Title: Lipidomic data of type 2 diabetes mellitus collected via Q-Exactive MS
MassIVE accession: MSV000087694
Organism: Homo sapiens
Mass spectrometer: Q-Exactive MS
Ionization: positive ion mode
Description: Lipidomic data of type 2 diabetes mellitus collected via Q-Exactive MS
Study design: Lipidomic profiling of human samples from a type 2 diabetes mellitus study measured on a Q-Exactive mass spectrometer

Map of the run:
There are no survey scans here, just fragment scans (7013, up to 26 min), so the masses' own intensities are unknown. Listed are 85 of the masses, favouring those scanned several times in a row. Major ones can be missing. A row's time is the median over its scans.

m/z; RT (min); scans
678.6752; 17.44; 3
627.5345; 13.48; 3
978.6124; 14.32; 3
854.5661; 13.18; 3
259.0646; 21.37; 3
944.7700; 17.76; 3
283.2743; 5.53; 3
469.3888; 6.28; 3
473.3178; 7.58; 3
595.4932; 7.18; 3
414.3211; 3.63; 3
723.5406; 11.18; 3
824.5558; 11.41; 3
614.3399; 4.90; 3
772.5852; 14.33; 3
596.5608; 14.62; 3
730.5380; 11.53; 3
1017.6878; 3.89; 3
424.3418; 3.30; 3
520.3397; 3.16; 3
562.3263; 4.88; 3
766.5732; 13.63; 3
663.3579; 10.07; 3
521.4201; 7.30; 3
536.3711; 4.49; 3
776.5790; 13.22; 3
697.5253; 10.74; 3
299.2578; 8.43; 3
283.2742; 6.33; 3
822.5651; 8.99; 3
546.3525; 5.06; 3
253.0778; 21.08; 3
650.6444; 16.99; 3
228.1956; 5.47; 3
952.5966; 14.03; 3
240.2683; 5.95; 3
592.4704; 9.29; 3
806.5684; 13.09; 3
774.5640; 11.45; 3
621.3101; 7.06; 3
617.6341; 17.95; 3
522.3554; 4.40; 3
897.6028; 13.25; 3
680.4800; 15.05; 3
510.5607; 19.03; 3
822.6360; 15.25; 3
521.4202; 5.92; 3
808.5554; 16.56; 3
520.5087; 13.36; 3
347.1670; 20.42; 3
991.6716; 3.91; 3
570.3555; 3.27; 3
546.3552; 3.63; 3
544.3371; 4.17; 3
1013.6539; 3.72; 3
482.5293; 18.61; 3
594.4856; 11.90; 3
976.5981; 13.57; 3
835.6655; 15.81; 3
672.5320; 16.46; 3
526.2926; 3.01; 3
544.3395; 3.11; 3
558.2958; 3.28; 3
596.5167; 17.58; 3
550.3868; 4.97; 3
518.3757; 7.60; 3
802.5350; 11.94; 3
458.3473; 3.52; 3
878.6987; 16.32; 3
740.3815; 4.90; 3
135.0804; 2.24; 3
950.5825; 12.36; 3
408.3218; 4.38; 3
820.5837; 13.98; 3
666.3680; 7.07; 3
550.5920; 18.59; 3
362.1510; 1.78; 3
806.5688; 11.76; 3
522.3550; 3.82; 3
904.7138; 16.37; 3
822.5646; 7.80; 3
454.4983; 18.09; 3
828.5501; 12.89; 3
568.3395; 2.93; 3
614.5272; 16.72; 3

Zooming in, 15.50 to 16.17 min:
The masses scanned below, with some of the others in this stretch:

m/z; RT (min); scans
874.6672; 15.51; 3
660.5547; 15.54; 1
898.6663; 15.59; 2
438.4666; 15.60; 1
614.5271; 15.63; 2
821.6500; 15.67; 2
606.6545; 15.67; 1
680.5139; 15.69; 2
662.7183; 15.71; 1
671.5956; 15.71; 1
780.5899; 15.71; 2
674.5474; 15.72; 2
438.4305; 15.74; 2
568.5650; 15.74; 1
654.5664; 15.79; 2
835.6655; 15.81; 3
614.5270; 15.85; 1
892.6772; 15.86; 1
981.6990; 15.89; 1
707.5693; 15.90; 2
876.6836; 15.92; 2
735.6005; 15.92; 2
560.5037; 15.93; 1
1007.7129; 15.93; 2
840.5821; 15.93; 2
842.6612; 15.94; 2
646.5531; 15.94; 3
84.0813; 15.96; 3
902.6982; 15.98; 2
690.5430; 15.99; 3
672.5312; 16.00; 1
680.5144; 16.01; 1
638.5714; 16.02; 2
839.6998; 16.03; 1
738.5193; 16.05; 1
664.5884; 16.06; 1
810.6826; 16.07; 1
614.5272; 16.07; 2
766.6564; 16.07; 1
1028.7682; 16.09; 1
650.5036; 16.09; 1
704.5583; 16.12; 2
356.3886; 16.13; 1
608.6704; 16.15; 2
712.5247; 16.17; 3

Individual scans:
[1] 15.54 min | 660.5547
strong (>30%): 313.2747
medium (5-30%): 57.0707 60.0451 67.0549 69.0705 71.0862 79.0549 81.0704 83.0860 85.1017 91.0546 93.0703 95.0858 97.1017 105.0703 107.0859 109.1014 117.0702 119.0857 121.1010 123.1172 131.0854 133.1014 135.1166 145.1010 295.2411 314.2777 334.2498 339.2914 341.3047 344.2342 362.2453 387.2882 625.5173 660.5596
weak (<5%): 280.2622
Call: Lipid: DG 16:0_22:5 (C41H70O5, [M+NH4]+).
Peak formulas, by exact mass:
  660.5596 C41H74NO5+ (precursor)
  362.2453 C22H34O4+•
  339.2914 C21H39O3+
  313.2747 C19H37O3+
  145.1010 C11H13+
  135.1166 C10H15+
  133.1014 C10H13+
  131.0854 C10H11+
  123.1172 C9H15+
  121.1010 C9H13+
  119.0857 C9H11+
  117.0702 C9H9+
  109.1014 C8H13+
  107.0859 C8H11+
  105.0703 C8H9+
  97.1017 C7H13+
  95.0858 C7H11+
  93.0703 C7H9+
  91.0546 C7H7+
  85.1017 C6H13+
  83.0860 C6H11+
  81.0704 C6H9+
  79.0549 C6H7+
  71.0862 C5H11+
  69.0705 C5H9+
  67.0549 C5H7+
  60.0451 C2H6NO+
  57.0707 C4H9+

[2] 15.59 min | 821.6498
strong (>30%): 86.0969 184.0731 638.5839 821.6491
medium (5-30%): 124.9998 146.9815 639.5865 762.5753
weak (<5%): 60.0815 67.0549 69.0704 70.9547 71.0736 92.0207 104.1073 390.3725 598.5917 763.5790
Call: Composition C46H91N2NaO6P+; not identified further. Estimated probability 0.94.
Peak formulas, by exact mass:
  821.6491 C46H91N2NaO6P+ (precursor)
  86.0969 C5H12N+

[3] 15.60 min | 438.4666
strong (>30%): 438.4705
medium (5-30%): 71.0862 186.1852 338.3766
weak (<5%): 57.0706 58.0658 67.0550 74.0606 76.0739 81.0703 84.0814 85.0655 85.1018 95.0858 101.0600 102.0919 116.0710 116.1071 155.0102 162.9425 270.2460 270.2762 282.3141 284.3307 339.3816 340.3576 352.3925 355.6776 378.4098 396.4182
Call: Composition C29H60NO+; not identified further. Estimated probability 0.96.
Peak formulas, by exact mass:
  438.4705 C29H60NO+ (precursor)
  378.4098 C26H52N+ (C3H8O lost)
  340.3576 C22H46NO+ (C7H14 lost)
  186.1852 C11H24NO+
  116.1071 C6H14NO+
  102.0919 C5H12NO+
  95.0858 C7H11+
  85.1018 C6H13+
  85.0655 C5H9O+
  84.0814 C5H10N+
  81.0703 C6H9+
  74.0606 C3H8NO+
  71.0862 C5H11+
  67.0550 C5H7+
  58.0658 C3H8N+
  57.0706 C4H9+

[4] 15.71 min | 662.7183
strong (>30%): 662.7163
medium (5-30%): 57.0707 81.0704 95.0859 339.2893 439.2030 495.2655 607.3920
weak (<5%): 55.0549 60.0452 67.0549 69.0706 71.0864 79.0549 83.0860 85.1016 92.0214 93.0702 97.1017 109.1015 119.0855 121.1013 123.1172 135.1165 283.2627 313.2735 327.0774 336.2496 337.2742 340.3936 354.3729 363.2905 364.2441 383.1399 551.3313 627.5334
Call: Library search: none. No confident formula. Low-mass fragments fit 123.1172 C9H15+, 121.1013 C9H13+, 119.0855 C9H11+, 109.1015 C8H13+, 97.1017 C7H13+, 95.0859 C7H11+, 93.0702 C7H9+, 85.1016 C6H13+, 83.0860 C6H11+, 81.0704 C6H9+, 79.0549 C6H7+, 69.0706 C5H9+, 67.0549 C5H7+, 55.0549 C4H7+.

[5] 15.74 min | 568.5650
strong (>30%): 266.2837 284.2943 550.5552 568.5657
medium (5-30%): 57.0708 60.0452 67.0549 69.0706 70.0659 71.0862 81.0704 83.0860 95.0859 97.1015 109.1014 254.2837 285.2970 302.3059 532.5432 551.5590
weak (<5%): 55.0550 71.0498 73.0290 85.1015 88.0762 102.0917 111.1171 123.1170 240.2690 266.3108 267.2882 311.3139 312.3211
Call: Likely the lipid Cer 36:0;O2 (C36H73NO3, [M+H]+).

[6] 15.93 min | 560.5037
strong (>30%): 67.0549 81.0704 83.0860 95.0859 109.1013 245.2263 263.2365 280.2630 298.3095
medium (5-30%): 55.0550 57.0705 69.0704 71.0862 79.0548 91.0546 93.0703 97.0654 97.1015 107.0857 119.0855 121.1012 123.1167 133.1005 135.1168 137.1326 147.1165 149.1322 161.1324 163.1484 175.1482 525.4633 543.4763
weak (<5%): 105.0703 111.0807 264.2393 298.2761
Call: Composition C36H66NO3+; not identified further. Estimated probability 0.94.
Peak formulas, by exact mass:
  245.2263 C18H29+
  175.1482 C13H19+
  163.1484 C12H19+
  161.1324 C12H17+
  149.1322 C11H17+
  147.1165 C11H15+
  137.1326 C10H17+
  135.1168 C10H15+
  123.1167 C9H15+
  121.1012 C9H13+
  119.0855 C9H11+
  111.0807 C7H11O+
  109.1013 C8H13+
  107.0857 C8H11+
  105.0703 C8H9+
  97.1015 C7H13+
  97.0654 C6H9O+
  95.0859 C7H11+
  93.0703 C7H9+
  91.0546 C7H7+
  83.0860 C6H11+
  81.0704 C6H9+
  79.0548 C6H7+
  71.0862 C5H11+
  69.0704 C5H9+
  67.0549 C5H7+
  57.0705 C4H9+
  55.0550 C4H7+

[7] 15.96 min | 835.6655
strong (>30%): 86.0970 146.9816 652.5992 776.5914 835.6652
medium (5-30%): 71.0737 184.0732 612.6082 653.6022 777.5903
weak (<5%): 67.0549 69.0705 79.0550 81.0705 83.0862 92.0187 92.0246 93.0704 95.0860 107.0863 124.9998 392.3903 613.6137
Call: Composition C47H93N2NaO6P+; not identified further. Estimated probability 1.00.
Peak formulas, by exact mass:
  835.6652 C47H93N2NaO6P+ (precursor)
  777.5903 C43H83N2NaO6P+ (C4H10 lost)
  146.9816 C2H5NaO4P+
  86.0970 C5H12N+

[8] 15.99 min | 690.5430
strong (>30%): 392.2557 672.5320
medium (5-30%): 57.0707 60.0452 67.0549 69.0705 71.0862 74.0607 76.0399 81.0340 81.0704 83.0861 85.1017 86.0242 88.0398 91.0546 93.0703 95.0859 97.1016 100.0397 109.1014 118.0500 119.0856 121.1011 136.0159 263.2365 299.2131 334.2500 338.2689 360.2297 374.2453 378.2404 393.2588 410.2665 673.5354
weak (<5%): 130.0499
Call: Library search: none. No confident formula. Low-mass fragments fit 121.1011 C9H13+, 119.0856 C9H11+, 118.0500 C4H8NO3+, 109.1014 C8H13+, 100.0397 C4H6NO2+, 97.1016 C7H13+, 95.0859 C7H11+, 93.0703 C7H9+, 91.0546 C7H7+, 88.0398 C3H6NO2+, 86.0242 C3H4NO2+, 85.1017 C6H13+, 83.0861 C6H11+, 81.0704 C6H9+, 81.0340 C5H5O+, 76.0399 C2H6NO2+, 74.0607 C3H8NO+, 71.0862 C5H11+, 69.0705 C5H9+, 67.0549 C5H7+.

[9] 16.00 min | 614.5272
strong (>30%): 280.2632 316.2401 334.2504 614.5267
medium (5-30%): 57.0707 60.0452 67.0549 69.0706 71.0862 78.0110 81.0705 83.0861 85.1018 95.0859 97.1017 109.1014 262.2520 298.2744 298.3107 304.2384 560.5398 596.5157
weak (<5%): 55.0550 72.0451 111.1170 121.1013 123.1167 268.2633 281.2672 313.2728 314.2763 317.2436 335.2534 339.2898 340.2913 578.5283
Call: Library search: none. No confident formula. Low-mass fragments fit 111.1170 C8H15+, 109.1014 C8H13+, 97.1017 C7H13+, 95.0859 C7H11+, 85.1018 C6H13+, 83.0861 C6H11+, 81.0705 C6H9+, 71.0862 C5H11+, 69.0706 C5H9+, 67.0549 C5H7+.

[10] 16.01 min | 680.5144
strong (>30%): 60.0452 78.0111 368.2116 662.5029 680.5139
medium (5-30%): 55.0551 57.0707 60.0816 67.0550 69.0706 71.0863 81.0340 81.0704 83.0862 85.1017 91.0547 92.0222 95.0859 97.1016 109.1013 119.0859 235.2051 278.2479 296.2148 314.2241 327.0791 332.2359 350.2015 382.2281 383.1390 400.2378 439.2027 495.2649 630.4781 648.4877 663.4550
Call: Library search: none. No confident formula. Low-mass fragments fit 119.0859 C9H11+, 109.1013 C8H13+, 97.1016 C7H13+, 95.0859 C7H11+, 91.0547 C7H7+, 85.1017 C6H13+, 83.0862 C6H11+, 81.0704 C6H9+, 81.0340 C5H5O+, 71.0863 C5H11+, 69.0706 C5H9+.

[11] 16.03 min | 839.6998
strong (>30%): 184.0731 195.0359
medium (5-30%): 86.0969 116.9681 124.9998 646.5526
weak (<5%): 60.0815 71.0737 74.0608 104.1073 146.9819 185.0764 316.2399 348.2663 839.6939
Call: Fragments are those of a sphingomyelin. Mass fits SM 44:3;O2, C49H95N2O6P, as [M+H]+.
Peak formulas, by exact mass:
  839.6939 C49H96N2O6P+ (precursor)
  184.0731 C5H15NO4P+
  124.9998 C2H6O4P+
  86.0969 C5H12N+

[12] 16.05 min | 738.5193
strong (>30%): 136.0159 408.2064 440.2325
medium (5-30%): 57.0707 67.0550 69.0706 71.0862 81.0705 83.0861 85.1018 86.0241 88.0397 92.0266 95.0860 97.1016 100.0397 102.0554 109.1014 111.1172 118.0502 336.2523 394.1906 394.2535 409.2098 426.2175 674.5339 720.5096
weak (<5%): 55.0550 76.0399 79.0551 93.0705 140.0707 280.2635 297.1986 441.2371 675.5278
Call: Level 4: C38H77NO8P2 | [M+H]+.
Peak formulas, by exact mass:
  720.5096 C38H76NO7P2+ (H2O lost)
  440.2325 C19H40NO6P2+
  426.2175 C18H38NO6P2+
  408.2064 C18H36NO5P2+
  394.1906 C17H34NO5P2+
  280.2635 C18H34NO+
  136.0159 C3H7NO3P+
  118.0502 C4H8NO3+
  111.1172 C8H15+
  109.1014 C8H13+
  102.0554 C4H8NO2+
  100.0397 C4H6NO2+
  97.1016 C7H13+
  95.0860 C7H11+
  93.0705 C7H9+
  88.0397 C3H6NO2+
  86.0241 C3H4NO2+
  85.1018 C6H13+
  83.0861 C6H11+
  81.0705 C6H9+
  79.0551 C6H7+
  71.0862 C5H11+
  69.0706 C5H9+
  67.0550 C5H7+
  57.0707 C4H9+
  55.0550 C4H7+

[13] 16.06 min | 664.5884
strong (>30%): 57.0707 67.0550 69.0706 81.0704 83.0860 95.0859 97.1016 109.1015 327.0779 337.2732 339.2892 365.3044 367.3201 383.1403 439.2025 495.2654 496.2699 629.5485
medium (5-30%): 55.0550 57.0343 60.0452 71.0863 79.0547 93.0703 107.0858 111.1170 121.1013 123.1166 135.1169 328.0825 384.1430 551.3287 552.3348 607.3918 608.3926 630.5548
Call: Composition C41H78NO5+; not identified further. Estimated probability 0.97. Likely class: Glycerolipids.
Peak formulas, by exact mass:
  135.1169 C10H15+
  123.1166 C9H15+
  121.1013 C9H13+
  111.1170 C8H15+
  109.1015 C8H13+
  107.0858 C8H11+
  97.1016 C7H13+
  95.0859 C7H11+
  93.0703 C7H9+
  83.0860 C6H11+
  81.0704 C6H9+
  79.0547 C6H7+
  71.0863 C5H11+
  69.0706 C5H9+
  67.0550 C5H7+
  57.0707 C4H9+
  57.0343 C3H5O+
  55.0550 C4H7+

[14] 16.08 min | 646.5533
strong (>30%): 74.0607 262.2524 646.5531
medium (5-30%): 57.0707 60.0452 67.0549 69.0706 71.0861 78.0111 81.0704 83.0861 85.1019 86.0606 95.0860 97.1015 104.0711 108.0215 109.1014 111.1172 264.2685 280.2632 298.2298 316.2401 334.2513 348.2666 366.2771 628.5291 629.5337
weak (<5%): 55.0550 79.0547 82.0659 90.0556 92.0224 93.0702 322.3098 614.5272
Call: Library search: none. No confident formula. Low-mass fragments fit 111.1172 C8H15+, 109.1014 C8H13+, 104.0711 C4H10NO2+, 97.1015 C7H13+, 95.0860 C7H11+, 93.0702 C7H9+, 90.0556 C3H8NO2+, 86.0606 C4H8NO+, 85.1019 C6H13+, 83.0861 C6H11+, 82.0659 C5H8N+, 81.0704 C6H9+, 79.0547 C6H7+, 74.0607 C3H8NO+, 71.0861 C5H11+, 69.0706 C5H9+, 67.0549 C5H7+.

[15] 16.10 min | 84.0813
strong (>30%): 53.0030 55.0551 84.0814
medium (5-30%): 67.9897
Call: Best ion formula, uncertain: C5H10N+. Estimated probability 0.85.
Peak formulas, by exact mass:
  84.0814 C5H10N+ (precursor)
  55.0551 C4H7+ (CH3N lost)

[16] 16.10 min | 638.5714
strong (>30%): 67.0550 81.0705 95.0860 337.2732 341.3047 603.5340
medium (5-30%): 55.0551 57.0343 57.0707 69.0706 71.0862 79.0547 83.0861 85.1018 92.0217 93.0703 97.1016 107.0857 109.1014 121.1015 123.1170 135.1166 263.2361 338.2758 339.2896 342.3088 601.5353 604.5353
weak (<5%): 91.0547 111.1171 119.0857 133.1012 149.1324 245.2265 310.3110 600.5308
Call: DG 18:0_18:2, C39H72O5, [M+NH4]+; diacylglycerol by its class-specific fragments.
Peak formulas, by exact mass:
  339.2896 C21H39O3+
  310.3110 C20H40NO+
  245.2265 C18H29+
  149.1324 C11H17+
  135.1166 C10H15+
  123.1170 C9H15+
  121.1015 C9H13+
  111.1171 C8H15+
  109.1014 C8H13+
  107.0857 C8H11+
  97.1016 C7H13+
  95.0860 C7H11+
  93.0703 C7H9+
  91.0547 C7H7+
  85.1018 C6H13+
  83.0861 C6H11+
  81.0705 C6H9+
  79.0547 C6H7+
  71.0862 C5H11+
  69.0706 C5H9+
  67.0550 C5H7+
  57.0707 C4H9+
  57.0343 C3H5O+
  55.0551 C4H7+

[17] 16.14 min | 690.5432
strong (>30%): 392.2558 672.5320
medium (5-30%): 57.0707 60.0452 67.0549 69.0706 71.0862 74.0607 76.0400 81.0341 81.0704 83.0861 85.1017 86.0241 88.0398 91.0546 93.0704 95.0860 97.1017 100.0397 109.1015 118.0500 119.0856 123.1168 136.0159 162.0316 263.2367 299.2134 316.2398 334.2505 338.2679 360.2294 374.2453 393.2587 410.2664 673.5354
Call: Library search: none. No confident formula. Low-mass fragments fit 123.1168 C9H15+, 119.0856 C9H11+, 118.0500 C4H8NO3+, 109.1015 C8H13+, 100.0397 C4H6NO2+, 97.1017 C7H13+, 95.0860 C7H11+, 93.0704 C7H9+, 91.0546 C7H7+, 88.0398 C3H6NO2+, 86.0241 C3H4NO2+, 85.1017 C6H13+, 83.0861 C6H11+, 81.0704 C6H9+, 81.0341 C5H5O+, 76.0400 C2H6NO2+, 74.0607 C3H8NO+, 71.0862 C5H11+, 69.0706 C5H9+, 67.0549 C5H7+.

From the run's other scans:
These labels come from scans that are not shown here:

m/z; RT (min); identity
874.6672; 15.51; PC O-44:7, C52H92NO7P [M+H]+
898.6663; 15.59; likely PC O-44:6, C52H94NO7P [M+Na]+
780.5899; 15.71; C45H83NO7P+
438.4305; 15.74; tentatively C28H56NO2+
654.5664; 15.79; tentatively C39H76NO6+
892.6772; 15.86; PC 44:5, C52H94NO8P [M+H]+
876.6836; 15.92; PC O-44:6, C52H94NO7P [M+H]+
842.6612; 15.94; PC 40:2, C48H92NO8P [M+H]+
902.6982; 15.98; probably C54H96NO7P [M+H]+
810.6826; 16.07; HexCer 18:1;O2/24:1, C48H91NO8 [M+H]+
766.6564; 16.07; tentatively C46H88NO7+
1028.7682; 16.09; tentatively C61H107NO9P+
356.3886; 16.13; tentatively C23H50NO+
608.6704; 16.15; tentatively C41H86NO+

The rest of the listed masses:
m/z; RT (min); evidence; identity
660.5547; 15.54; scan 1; DG 16:0_22:5, C41H70O5 [M+NH4]+
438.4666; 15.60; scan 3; C29H60NO+
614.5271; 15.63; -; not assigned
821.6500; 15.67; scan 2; C46H91N2NaO6P+
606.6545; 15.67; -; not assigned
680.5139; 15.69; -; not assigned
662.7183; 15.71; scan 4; not assigned
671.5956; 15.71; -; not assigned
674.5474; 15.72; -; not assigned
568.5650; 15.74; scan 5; likely Cer 36:0;O2, C36H73NO3 [M+H]+
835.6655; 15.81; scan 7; C47H93N2NaO6P+
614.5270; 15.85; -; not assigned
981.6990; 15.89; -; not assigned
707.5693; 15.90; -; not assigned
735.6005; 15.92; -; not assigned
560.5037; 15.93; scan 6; C36H66NO3+
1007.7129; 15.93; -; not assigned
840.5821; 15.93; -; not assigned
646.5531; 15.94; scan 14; not assigned
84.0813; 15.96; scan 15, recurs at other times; tentatively C5H10N+ (perhaps background, or a peak's tail)
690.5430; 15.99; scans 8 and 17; not assigned
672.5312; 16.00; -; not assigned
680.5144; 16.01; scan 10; not assigned
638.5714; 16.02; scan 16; DG 18:0_18:2, C39H72O5 [M+NH4]+
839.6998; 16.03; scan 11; SM 44:3;O2, C49H95N2O6P [M+H]+
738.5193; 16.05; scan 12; probably C38H77NO8P2 [M+H]+
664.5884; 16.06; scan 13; C41H78NO5+
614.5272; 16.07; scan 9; not assigned
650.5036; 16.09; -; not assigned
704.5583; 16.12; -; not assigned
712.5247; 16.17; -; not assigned